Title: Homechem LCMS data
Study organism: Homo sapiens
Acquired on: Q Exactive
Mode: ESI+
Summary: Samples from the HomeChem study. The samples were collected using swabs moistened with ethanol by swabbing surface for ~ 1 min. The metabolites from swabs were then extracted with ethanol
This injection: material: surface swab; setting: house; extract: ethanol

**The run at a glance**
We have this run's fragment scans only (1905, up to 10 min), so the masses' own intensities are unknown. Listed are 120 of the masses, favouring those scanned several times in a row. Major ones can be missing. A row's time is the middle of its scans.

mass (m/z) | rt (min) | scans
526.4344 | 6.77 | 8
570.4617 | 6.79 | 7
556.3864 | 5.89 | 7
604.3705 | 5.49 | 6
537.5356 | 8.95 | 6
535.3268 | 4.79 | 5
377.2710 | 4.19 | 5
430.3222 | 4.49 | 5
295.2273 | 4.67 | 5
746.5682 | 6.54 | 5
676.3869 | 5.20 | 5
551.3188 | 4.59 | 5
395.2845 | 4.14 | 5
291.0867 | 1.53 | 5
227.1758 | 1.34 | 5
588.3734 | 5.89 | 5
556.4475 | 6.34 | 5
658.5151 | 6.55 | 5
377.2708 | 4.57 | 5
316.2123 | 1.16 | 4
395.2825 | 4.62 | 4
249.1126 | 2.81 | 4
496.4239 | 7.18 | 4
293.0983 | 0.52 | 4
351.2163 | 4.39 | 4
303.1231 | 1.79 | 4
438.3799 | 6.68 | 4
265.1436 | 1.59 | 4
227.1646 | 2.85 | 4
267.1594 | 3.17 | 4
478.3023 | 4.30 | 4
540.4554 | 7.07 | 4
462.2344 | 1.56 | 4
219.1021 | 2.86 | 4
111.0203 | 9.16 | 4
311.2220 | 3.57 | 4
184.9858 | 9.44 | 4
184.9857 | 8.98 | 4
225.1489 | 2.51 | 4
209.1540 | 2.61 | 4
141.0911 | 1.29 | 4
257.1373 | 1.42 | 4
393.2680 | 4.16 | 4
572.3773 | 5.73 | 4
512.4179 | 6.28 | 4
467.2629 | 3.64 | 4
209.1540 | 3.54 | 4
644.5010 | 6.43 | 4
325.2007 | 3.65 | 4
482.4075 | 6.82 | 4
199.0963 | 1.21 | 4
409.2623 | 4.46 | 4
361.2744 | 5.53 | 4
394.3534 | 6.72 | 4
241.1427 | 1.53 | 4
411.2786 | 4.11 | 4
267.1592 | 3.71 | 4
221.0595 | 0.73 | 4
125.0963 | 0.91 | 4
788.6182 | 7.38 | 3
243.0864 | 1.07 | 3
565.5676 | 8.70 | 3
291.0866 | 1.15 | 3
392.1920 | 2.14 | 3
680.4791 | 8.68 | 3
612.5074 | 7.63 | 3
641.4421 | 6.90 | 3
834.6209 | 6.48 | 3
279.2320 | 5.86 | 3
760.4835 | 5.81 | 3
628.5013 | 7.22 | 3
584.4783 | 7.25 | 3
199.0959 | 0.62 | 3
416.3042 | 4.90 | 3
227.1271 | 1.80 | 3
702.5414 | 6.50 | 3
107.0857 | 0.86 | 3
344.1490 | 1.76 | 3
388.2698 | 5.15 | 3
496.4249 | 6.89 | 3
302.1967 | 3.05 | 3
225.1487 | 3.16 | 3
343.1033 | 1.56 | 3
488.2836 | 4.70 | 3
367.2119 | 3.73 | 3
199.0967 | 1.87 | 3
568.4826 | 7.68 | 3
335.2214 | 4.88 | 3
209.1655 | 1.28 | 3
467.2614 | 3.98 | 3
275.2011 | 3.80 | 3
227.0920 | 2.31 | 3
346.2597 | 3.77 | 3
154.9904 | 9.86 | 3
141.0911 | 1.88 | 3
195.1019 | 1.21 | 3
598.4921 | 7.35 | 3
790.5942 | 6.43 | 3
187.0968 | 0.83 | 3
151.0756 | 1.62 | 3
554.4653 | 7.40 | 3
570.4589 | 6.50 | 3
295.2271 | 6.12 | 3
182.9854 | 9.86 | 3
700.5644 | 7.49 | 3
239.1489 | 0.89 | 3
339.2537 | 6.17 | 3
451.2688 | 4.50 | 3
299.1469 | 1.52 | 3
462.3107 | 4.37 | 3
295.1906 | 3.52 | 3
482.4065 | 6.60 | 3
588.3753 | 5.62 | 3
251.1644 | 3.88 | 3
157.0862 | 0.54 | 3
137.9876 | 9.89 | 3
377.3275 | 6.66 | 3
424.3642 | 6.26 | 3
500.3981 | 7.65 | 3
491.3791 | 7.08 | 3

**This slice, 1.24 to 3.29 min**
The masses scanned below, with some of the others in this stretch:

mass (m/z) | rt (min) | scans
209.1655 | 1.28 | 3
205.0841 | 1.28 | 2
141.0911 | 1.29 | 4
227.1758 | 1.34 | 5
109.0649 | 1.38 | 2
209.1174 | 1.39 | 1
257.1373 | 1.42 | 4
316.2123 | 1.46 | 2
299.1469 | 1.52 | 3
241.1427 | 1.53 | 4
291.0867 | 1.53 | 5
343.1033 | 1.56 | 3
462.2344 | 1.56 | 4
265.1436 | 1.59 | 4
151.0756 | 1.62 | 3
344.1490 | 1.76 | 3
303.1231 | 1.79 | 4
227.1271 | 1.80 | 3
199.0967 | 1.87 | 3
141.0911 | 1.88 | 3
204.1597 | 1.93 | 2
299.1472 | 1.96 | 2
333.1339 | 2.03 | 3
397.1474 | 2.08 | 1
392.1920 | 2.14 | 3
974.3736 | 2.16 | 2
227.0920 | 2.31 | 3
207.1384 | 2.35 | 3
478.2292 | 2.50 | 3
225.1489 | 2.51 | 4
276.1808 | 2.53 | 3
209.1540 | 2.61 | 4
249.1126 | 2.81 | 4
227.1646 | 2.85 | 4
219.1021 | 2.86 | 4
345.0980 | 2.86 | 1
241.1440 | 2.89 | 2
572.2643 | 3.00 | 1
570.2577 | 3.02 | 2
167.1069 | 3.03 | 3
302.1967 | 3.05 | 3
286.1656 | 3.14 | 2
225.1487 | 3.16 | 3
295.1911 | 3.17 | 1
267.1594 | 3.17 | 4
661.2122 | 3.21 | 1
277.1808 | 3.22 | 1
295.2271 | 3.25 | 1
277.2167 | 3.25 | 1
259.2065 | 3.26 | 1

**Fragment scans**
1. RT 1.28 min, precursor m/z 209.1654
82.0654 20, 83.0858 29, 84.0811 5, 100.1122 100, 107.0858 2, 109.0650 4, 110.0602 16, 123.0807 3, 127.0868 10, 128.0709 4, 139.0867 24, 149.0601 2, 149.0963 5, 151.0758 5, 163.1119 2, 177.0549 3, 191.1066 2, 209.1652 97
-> Likely formula C12H20N2O ([M+H]+, ion C12H21N2O+).
Assigned peaks:
82.0654 C5H8N+ (C7H13NO lost)
83.0858 C6H11+ (C6H10N2O lost)
84.0811 C5H10N+ (C7H11NO lost)
100.1122 C6H14N+ (C6H7NO lost)
109.0650 C7H9O+ (C5H12N2 lost)
110.0602 C6H8NO+ (C6H13N lost)
127.0868 C6H11N2O+ (C6H10 lost)
139.0867 C7H11N2O+ (C5H10 lost)
149.0963 C10H13O+ (C2H8N2 lost)
209.1652 precursor

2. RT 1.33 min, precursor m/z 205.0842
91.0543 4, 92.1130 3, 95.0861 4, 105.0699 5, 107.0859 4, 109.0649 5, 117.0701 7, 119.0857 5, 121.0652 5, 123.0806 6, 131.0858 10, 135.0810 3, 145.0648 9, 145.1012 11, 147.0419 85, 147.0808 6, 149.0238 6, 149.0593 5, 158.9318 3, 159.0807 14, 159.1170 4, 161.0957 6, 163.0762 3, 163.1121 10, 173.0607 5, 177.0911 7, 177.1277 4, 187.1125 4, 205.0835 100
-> Ion formula probably C10H14NaO3+.
Assigned peaks:
91.0543 C7H7+ (C3H7NaO3 lost)
95.0861 C7H11+ (C3H3NaO3 lost)
105.0699 C8H9+ (C2H5NaO3 lost)
107.0859 C8H11+ (C2H3NaO3 lost)
109.0649 C7H9O+ (C3H5NaO2 lost)
117.0701 C9H9+
119.0857 C9H11+ (CH3NaO3 lost)
121.0652 C8H9O+ (C2H5NaO2 lost)
131.0858 C10H11+
145.0648 C10H9O+
147.0419 C7H8NaO2+ (C3H6O lost)
147.0808 C10H11O+
149.0593 C9H9O2+
163.0762 C10H11O2+
205.0835 precursor
Ranked candidates for C10H14O3 [M+Na]+:
9% 2,2,6-trimethyl-7,7a-dihydro-3aH-1,3-benzodioxol-4-one, CC1=CC(=O)C2OC(C)(C)OC2C1
7% 2,2-dimethyl-4,4a,8,8a-tetrahydro-1,3-benzodioxin-5-one, CC1(C)OCC2C(=O)C=CCC2O1
6% 5-[(4S)-2,2-dimethyl-1,3-dioxolan-4-yl]penta-2,4-dienal, CC1(C)OCC(C=CC=CC=O)O1
4% 2,2,3a-trimethyl-4,7a-dihydro-1,3-benzodioxol-5-one, CC1(C)OC2C=CC(=O)CC2(C)O1
3% 2,2,7a-trimethyl-3a,4-dihydro-1,3-benzodioxol-5-one, CC1(C)OC2CC(=O)C=CC2(C)O1
71% other

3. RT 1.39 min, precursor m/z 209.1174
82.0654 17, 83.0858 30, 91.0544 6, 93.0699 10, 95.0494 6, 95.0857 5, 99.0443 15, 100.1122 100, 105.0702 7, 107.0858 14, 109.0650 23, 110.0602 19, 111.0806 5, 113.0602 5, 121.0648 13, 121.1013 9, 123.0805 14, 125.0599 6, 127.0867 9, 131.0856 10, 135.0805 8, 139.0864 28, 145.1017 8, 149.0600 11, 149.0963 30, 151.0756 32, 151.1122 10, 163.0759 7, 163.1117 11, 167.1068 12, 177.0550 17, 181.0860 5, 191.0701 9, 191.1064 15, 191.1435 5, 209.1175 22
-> Composition C12H17O3+; not identified further.
Assigned peaks:
83.0858 C6H11+ (C6H6O3 lost)
91.0544 C7H7+ (C5H10O3 lost)
93.0699 C7H9+ (C5H8O3 lost)
95.0494 C6H7O+ (C6H10O2 lost)
95.0857 C7H11+ (C5H6O3 lost)
99.0443 C5H7O2+ (C7H10O lost)
105.0702 C8H9+ (C4H8O3 lost)
107.0858 C8H11+ (C4H6O3 lost)
109.0650 C7H9O+ (C5H8O2 lost)
111.0806 C7H11O+ (C5H6O2 lost)
113.0602 C6H9O2+ (C6H8O lost)
121.0648 C8H9O+ (C4H8O2 lost)
125.0599 C7H9O2+ (C5H8O lost)
131.0856 C10H11+ (C2H6O3 lost)
145.1017 C11H13+ (CH2O2 + H2O lost)
149.0600 C9H9O2+ (C3H8O lost)
149.0963 C10H13O+ (C2H4O2 lost)
151.0756 C9H11O2+ (C3H6O lost)
151.1122 C10H15O+ (C2H2O2 lost)
163.0759 C10H11O2+ (C2H6O lost)
163.1117 C11H15O+ (CH2O2 lost)
167.1068 C10H15O2+ (C2H2O lost)
181.0860 C10H13O3+ (C2H4 lost)
191.1064 C12H15O2+ (H2O lost)
209.1175 precursor

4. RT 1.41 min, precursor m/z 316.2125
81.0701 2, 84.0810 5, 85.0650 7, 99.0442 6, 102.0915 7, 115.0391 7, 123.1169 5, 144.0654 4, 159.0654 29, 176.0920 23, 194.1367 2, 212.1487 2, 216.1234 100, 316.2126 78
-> Tentatively COC(=O)CCC(=O)OCCN1C(C)(C)CC(O)CC1(C)C (C16H29NO5, [M+H]+).
Assigned peaks:
84.0810 C5H10N+
85.0650 C5H9O+
99.0442 C5H7O2+
102.0915 C5H12NO+
115.0391 C5H7O3+
123.1169 C9H15+ (C7H15NO5 lost)
159.0654 C7H11O4+ (C9H19NO lost)
176.0920 C7H14NO4+ (C9H16O lost)
216.1234 C10H18NO4+ (C6H12O lost)
316.2126 precursor
Ranked candidates for C16H29NO5 [M+H]+:
66% COC(=O)CCC(=O)OCCN1C(C)(C)CC(O)CC1(C)C
6% C=C(CC(=O)OC)OOCCN1C(C)(C)CC(O)CC1(C)C
3% COC(=O)CCC(=O)OCCN1C(C)(C)CCC(O)C1(C)C
25% other

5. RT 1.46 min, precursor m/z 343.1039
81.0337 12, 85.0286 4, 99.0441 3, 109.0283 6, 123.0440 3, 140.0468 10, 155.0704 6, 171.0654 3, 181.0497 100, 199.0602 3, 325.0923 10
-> Tentatively COc1cc(C(=O)OCC2OC(O)C(O)C(O)C2O)cc(OC)c1O or a related isomer (C15H20O10, [M+H-H2O]+). Likely class: Tannins.
Assigned peaks:
81.0337 C5H5O+
85.0286 C4H5O2+
109.0283 C6H5O2+
155.0704 C8H11O3+ (C7H8O6 lost)
181.0497 C9H9O4+ (C6H10O5 lost)
325.0923 C15H17O8+ (H2O lost)

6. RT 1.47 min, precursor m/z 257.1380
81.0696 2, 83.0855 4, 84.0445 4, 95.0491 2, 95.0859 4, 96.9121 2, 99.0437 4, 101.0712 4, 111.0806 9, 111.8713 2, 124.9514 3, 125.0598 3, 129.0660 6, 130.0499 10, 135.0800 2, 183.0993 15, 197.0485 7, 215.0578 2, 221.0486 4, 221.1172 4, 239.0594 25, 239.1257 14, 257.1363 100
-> Mass differences fit 2 H2O to 221.1172, C6H10O4 to 111.0806, C6H10O5 to 95.0859. Low-mass fragments fit 125.0598 C7H9O2+, 111.0806 C7H11O+, 101.0712 C4H9N2O+, 95.0859 C7H11+, 95.0491 C6H7O+, 84.0445 C4H6NO+, 83.0855 C6H11+, 81.0696 C6H9+. Possible markers: 84.0445 (glutamate or glutamine fragment).

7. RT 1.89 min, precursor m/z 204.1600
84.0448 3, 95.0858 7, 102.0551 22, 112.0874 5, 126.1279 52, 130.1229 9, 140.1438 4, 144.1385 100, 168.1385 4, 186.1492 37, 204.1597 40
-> Likely formula C10H21NO3 ([M+H]+, ion C10H22NO3+). Likely class: Carboxylic acids and derivatives.
Assigned peaks:
95.0858 C7H11+
102.0551 C4H8NO2+ (C6H14O lost)
126.1279 C8H16N+ (C2H6O3 lost)
130.1229 C7H16NO+ (C3H6O2 lost)
144.1385 C8H18NO+ (C2H4O2 lost)
186.1492 C10H20NO2+ (H2O lost)
204.1597 precursor

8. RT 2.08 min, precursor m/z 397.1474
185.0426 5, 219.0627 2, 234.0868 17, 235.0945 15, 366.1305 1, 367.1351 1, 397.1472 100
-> Tentatively Dihydrosyringin, COc1cc(CCCO)cc(OC)c1OC1OC(CO)C(O)C(O)C1O or a related isomer (C17H26O9, [M+Na]+). Likely class: Organooxygen compounds.
Assigned peaks:
185.0426 C6H10NaO5+
219.0627 C10H12NaO4+ (C7H14O5 lost)
234.0868 C11H15NaO4+•
235.0945 C11H16NaO4+ (C6H10O5 lost)
367.1351 C16H24NaO8+ (CH2O lost)
397.1472 precursor

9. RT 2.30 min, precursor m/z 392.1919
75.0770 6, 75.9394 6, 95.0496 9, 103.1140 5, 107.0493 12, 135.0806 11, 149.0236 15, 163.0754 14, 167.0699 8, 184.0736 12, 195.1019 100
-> This mass peaks at the same time as that of scan 8, and together they fit one molecule, C17H26O9, as [M+Na]+ there and [M+NH4]+ here. The ion is then C17H30NO9+.
Assigned peaks:
95.0496 C6H7O+
107.0493 C7H7O+
149.0236 C8H5O3+
163.0754 C10H11O2+
167.0699 C9H11O3+
195.1019 C11H15O3+ (C6H15NO6 lost)

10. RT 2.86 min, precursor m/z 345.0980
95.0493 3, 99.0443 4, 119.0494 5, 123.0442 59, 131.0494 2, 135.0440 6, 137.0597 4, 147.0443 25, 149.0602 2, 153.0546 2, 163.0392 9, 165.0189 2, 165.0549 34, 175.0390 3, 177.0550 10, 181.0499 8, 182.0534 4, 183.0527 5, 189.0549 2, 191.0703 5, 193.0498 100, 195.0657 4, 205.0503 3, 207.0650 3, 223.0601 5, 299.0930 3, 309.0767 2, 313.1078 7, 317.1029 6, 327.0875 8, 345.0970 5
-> Composition C18H17O7+; not identified further.
Assigned peaks:
119.0494 C8H7O+
123.0442 C7H7O2+
135.0440 C8H7O2+
137.0597 C8H9O2+
147.0443 C9H7O2+ (C9H10O5 lost)
163.0392 C9H7O3+ (C9H10O4 lost)
165.0549 C9H9O3+ (C9H8O4 lost)
177.0550 C10H9O3+ (C8H8O4 lost)
181.0499 C9H9O4+ (C9H8O3 lost)
191.0703 C11H11O3+ (C7H6O4 lost)
193.0498 C10H9O4+ (C8H8O3 lost)
195.0657 C10H11O4+ (C8H6O3 lost)
223.0601 C11H11O5+ (C7H6O2 lost)
317.1029 C17H17O6+ (CO lost)
327.0875 C18H15O6+ (H2O lost)
345.0970 precursor

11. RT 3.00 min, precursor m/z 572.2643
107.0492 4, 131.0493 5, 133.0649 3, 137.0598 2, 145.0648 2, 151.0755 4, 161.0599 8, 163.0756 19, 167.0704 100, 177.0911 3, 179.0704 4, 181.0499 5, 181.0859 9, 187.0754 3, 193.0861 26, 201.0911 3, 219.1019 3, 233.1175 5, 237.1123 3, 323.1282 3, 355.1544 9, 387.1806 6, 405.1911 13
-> Tentative formulas, best first: C34H38NO7+, score 0.41; C27H43NO10P+, score 0.11.

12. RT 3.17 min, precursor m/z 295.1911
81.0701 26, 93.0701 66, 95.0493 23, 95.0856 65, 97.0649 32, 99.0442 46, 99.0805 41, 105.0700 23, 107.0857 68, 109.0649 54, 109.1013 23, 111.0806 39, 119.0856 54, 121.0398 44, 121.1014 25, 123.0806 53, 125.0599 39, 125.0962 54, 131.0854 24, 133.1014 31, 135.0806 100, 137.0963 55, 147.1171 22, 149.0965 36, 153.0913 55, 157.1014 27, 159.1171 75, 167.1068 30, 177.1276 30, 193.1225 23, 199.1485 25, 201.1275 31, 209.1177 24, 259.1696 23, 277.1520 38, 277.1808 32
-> Likely formula C17H26O4 ([M+H]+, ion C17H27O4+).
Assigned peaks:
81.0701 C6H9+
93.0701 C7H9+
95.0493 C6H7O+
95.0856 C7H11+
97.0649 C6H9O+ (C11H18O3 lost)
99.0442 C5H7O2+ (C12H20O2 lost)
99.0805 C6H11O+ (C11H16O3 lost)
105.0700 C8H9+ (C9H18O4 lost)
107.0857 C8H11+ (C9H16O4 lost)
109.0649 C7H9O+ (C10H18O3 lost)
109.1013 C8H13+ (C9H14O4 lost)
111.0806 C7H11O+ (C10H16O3 lost)
119.0856 C9H11+ (C8H16O4 lost)
125.0599 C7H9O2+ (C10H18O2 lost)
131.0854 C10H11+ (C7H16O4 lost)
137.0963 C9H13O+ (C8H14O3 lost)
147.1171 C11H15+ (C6H12O4 lost)
149.0965 C10H13O+ (C7H14O3 lost)
153.0913 C9H13O2+ (C8H14O2 lost)
157.1014 C12H13+
159.1171 C12H15+ (C5H12O4 lost)
167.1068 C10H15O2+ (C7H12O2 lost)
177.1276 C12H17O+ (C5H10O3 lost)
193.1225 C12H17O2+ (C5H10O2 lost)
199.1485 C15H19+
201.1275 C14H17O+
209.1177 C12H17O3+ (C5H10O lost)
259.1696 C17H23O2+ (2 H2O lost)
277.1808 C17H25O3+ (H2O lost)

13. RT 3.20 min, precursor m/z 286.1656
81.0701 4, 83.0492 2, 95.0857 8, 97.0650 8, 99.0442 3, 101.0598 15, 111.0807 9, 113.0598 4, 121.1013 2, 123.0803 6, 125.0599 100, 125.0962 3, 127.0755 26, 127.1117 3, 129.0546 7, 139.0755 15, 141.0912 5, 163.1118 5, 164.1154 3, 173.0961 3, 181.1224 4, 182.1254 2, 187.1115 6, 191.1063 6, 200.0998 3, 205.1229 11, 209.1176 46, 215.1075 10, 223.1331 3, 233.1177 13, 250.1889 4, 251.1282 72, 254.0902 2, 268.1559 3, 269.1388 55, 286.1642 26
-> Composition C14H24NO5+; not identified further.
Assigned peaks:
95.0857 C7H11+ (C7H13NO5 lost)
97.0650 C6H9O+ (C8H15NO4 lost)
101.0598 C5H9O2+ (C9H15NO3 lost)
111.0807 C7H11O+ (C7H13NO4 lost)
113.0598 C6H9O2+ (C8H15NO3 lost)
125.0599 C7H9O2+ (C7H15NO3 lost)
127.0755 C7H11O2+ (C7H13NO3 lost)
129.0546 C6H9O3+ (C8H15NO2 lost)
139.0755 C8H11O2+ (C6H13NO3 lost)
141.0912 C8H13O2+ (C6H11NO3 lost)
163.1118 C11H15O+ (C3H9NO4 lost)
181.1224 C11H17O2+ (C3H7NO3 lost)
187.1115 C13H15O+
191.1063 C12H15O2+
205.1229 C13H17O2+
209.1176 C12H17O3+ (C2H7NO2 lost)
215.1075 C14H15O2+
233.1177 C14H17O3+ (2 H2O + NH3 lost)
251.1282 C14H19O4+ (H2O + NH3 lost)
269.1388 C14H21O5+ (NH3 lost)
286.1642 precursor

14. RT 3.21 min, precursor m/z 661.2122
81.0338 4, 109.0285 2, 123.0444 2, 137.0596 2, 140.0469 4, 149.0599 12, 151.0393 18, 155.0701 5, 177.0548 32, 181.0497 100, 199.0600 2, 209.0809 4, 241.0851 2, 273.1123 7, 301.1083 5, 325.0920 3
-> Composition C32H37O15+; not identified further.
Assigned peaks:
149.0599 C9H9O2+
151.0393 C8H7O3+
155.0701 C8H11O3+
177.0548 C10H9O3+
181.0497 C9H9O4+
273.1123 C16H17O4+
301.1083 C17H17O5+

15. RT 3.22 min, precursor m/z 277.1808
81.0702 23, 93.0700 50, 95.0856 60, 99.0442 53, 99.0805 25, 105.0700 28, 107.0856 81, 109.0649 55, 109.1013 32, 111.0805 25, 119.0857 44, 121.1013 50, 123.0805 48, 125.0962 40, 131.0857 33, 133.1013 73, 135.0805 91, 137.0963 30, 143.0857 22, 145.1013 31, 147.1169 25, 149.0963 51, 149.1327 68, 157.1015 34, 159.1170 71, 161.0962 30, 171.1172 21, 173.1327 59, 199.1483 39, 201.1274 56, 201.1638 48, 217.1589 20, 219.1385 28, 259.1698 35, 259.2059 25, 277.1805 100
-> Elutes with scan 12, and together they fit one molecule, C17H26O4, as [M+H]+ there and [M+H-H2O]+ here. So this ion is probably C17H25O3+.
Assigned peaks:
81.0702 C6H9+ (C11H16O3 lost)
93.0700 C7H9+ (C10H16O3 lost)
95.0856 C7H11+ (C10H14O3 lost)
99.0442 C5H7O2+ (C12H18O lost)
99.0805 C6H11O+ (C11H14O2 lost)
105.0700 C8H9+ (C9H16O3 lost)
107.0856 C8H11+ (C9H14O3 lost)
109.0649 C7H9O+ (C10H16O2 lost)
109.1013 C8H13+ (C9H12O3 lost)
119.0857 C9H11+ (C8H14O3 lost)
131.0857 C10H11+ (C7H14O3 lost)
143.0857 C11H11+ (C6H14O3 lost)
145.1013 C11H13+ (C6H12O3 lost)
147.1169 C11H15+ (C6H10O3 lost)
149.0963 C10H13O+ (C7H12O2 lost)
149.1327 C11H17+ (C6H8O3 lost)
157.1015 C12H13+ (C5H12O3 lost)
159.1170 C12H15+ (C5H10O3 lost)
173.1327 C13H17+ (C4H8O3 lost)
201.1274 C14H17O+ (C3H8O2 lost)
217.1589 C15H21O+ (C2H4O2 lost)
219.1385 C14H19O2+ (C3H6O lost)
259.1698 C17H23O2+ (H2O lost)
277.1805 precursor

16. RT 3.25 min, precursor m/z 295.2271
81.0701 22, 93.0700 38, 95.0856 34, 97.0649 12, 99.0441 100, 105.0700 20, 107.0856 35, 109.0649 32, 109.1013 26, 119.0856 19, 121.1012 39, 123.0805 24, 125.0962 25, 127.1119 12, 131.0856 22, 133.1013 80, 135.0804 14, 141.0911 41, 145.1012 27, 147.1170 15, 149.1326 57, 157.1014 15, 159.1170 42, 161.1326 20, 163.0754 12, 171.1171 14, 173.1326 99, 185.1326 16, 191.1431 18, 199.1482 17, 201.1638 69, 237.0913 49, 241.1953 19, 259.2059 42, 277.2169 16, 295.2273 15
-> Composition C18H31O3+; not identified further.
Assigned peaks:
81.0701 C6H9+
93.0700 C7H9+
95.0856 C7H11+
97.0649 C6H9O+ (C12H22O2 lost)
99.0441 C5H7O2+ (C13H24O lost)
105.0700 C8H9+ (C10H22O3 lost)
107.0856 C8H11+ (C10H20O3 lost)
109.0649 C7H9O+ (C11H22O2 lost)
109.1013 C8H13+ (C10H18O3 lost)
119.0856 C9H11+ (C9H20O3 lost)
127.1119 C8H15O+ (C10H16O2 lost)
131.0856 C10H11+
141.0911 C8H13O2+ (C10H18O lost)
145.1012 C11H13+
147.1170 C11H15+ (C7H16O3 lost)
149.1326 C11H17+ (C7H14O3 lost)
157.1014 C12H13+
159.1170 C12H15+
161.1326 C12H17+ (C6H14O3 lost)
191.1431 C13H19O+ (C5H12O2 lost)
199.1482 C15H19+
201.1638 C15H21+
241.1953 C18H25+ (3 H2O lost)
259.2059 C18H27O+ (2 H2O lost)
277.2169 C18H29O2+ (H2O lost)
295.2273 precursor

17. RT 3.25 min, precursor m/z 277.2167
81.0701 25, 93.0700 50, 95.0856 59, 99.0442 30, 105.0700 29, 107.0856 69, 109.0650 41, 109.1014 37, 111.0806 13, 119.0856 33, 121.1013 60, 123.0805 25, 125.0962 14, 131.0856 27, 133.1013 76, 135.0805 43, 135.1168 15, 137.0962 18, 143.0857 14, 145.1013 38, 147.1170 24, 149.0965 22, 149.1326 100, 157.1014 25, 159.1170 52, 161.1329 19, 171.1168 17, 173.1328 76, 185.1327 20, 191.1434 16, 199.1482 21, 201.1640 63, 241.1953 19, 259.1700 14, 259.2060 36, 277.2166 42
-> Composition C18H29O2+; not identified further.
Assigned peaks:
81.0701 C6H9+ (C12H20O2 lost)
93.0700 C7H9+ (C11H20O2 lost)
95.0856 C7H11+ (C11H18O2 lost)
99.0442 C5H7O2+ (C13H22 lost)
105.0700 C8H9+ (C10H20O2 lost)
107.0856 C8H11+ (C10H18O2 lost)
109.0650 C7H9O+ (C11H20O lost)
109.1014 C8H13+ (C10H16O2 lost)
111.0806 C7H11O+ (C11H18O lost)
119.0856 C9H11+ (C9H18O2 lost)
131.0856 C10H11+ (C8H18O2 lost)
135.1168 C10H15+ (C8H14O2 lost)
137.0962 C9H13O+ (C9H16O lost)
143.0857 C11H11+
145.1013 C11H13+ (C7H16O2 lost)
147.1170 C11H15+ (C7H14O2 lost)
149.0965 C10H13O+ (C8H16O lost)
149.1326 C11H17+ (C7H12O2 lost)
159.1170 C12H15+ (C6H14O2 lost)
161.1329 C12H17+ (C6H12O2 lost)
173.1328 C13H17+ (C5H12O2 lost)
191.1434 C13H19O+ (C5H10O lost)
199.1482 C15H19+
201.1640 C15H21+ (C3H8O2 lost)
241.1953 C18H25+ (2 H2O lost)
259.2060 C18H27O+ (H2O lost)
277.2166 precursor

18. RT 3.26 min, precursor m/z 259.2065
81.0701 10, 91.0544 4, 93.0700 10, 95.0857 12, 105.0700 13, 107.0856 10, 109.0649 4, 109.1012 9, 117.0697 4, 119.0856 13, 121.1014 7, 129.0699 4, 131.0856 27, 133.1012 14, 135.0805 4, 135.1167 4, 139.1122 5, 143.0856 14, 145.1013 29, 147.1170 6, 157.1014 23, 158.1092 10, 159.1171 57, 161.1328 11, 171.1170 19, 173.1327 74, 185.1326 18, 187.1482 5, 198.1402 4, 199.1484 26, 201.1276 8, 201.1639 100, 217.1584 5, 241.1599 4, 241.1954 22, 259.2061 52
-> Composition C18H27O+; not identified further.
Assigned peaks:
81.0701 C6H9+ (C12H18O lost)
93.0700 C7H9+ (C11H18O lost)
95.0857 C7H11+ (C11H16O lost)
105.0700 C8H9+ (C10H18O lost)
107.0856 C8H11+ (C10H16O lost)
109.0649 C7H9O+ (C11H18 lost)
109.1012 C8H13+ (C10H14O lost)
119.0856 C9H11+ (C9H16O lost)
131.0856 C10H11+ (C8H16O lost)
135.1167 C10H15+ (C8H12O lost)
139.1122 C9H15O+ (C9H12 lost)
143.0856 C11H11+ (C7H16O lost)
145.1013 C11H13+ (C7H14O lost)
147.1170 C11H15+ (C7H12O lost)
157.1014 C12H13+ (C6H14O lost)
158.1092 C12H14+•
159.1171 C12H15+ (C6H12O lost)
161.1328 C12H17+ (C6H10O lost)
171.1170 C13H15+ (C5H12O lost)
173.1327 C13H17+ (C5H10O lost)
185.1326 C14H17+ (C4H10O lost)
187.1482 C14H19+ (C4H8O lost)
199.1484 C15H19+ (C3H8O lost)
201.1276 C14H17O+ (C4H10 lost)
201.1639 C15H21+ (C3H6O lost)
217.1584 C15H21O+ (C3H6 lost)
241.1954 C18H25+ (H2O lost)
259.2061 precursor

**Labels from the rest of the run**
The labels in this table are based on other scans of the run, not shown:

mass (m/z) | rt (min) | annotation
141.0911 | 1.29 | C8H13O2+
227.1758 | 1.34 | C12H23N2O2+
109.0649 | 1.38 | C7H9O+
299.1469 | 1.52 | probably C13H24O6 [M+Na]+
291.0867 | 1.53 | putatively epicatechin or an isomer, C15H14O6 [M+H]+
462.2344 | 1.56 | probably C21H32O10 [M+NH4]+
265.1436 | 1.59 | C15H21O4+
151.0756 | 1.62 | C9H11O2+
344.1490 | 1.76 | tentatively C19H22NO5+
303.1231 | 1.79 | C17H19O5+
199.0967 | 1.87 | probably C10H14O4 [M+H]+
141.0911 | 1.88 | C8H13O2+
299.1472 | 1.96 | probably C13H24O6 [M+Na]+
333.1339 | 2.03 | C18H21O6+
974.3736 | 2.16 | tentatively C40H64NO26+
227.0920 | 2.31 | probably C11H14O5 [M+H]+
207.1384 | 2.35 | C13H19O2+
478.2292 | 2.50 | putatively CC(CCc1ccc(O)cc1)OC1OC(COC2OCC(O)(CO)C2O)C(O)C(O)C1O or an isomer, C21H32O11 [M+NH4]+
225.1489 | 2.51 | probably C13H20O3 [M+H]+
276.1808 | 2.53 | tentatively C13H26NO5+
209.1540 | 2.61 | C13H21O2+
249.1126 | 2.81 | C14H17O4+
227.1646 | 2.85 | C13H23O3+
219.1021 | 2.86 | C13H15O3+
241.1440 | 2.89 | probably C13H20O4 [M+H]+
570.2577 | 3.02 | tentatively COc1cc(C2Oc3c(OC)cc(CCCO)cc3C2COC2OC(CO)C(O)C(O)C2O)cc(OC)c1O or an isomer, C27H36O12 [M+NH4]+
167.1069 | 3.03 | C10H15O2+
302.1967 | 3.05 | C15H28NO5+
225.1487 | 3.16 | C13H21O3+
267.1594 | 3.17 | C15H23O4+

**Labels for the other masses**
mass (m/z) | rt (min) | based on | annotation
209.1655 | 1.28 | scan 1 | probably C12H20N2O [M+H]+
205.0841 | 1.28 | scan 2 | tentatively C10H14NaO3+
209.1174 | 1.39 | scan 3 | C12H17O3+
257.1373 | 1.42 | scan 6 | no label
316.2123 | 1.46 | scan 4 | tentatively COC(=O)CCC(=O)OCCN1C(C)(C)CC(O)CC1(C)C, C16H29NO5 [M+H]+, usually a lab contaminant
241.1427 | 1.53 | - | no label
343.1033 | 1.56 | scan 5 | tentatively COc1cc(C(=O)OCC2OC(O)C(O)C(O)C2O)cc(OC)c1O or an isomer, C15H20O10 [M+H-H2O]+
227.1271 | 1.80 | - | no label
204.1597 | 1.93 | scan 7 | probably C10H21NO3 [M+H]+
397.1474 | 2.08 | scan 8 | tentatively Dihydrosyringin or an isomer, C17H26O9 [M+Na]+
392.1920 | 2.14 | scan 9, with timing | probably [M+NH4]+ of the molecule that gives 397.1474 (tentatively Dihydrosyringin or an isomer)
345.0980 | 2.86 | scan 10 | C18H17O7+
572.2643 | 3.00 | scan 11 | no label
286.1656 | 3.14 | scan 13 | C14H24NO5+
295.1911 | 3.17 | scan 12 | probably C17H26O4 [M+H]+
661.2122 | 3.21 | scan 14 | C32H37O15+
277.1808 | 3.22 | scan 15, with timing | probably [M+H-H2O]+ of the molecule that gives 295.1911 (C17H26O4)
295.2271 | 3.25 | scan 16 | C18H31O3+
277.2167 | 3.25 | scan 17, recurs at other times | C18H29O2+ (perhaps background, or a peak's tail)
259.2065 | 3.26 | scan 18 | C18H27O+

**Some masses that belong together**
- At 2.08 min, 2 masses probably come from one molecule, tentatively Dihydrosyringin or an isomer (C17H26O9): 397.1474 [M+Na]+ and 392.1920 [M+NH4]+.
- At 3.17 min, 2 masses probably come from one molecule, C17H26O4: 295.1911 [M+H]+ and 277.1808 [M+H-H2O]+.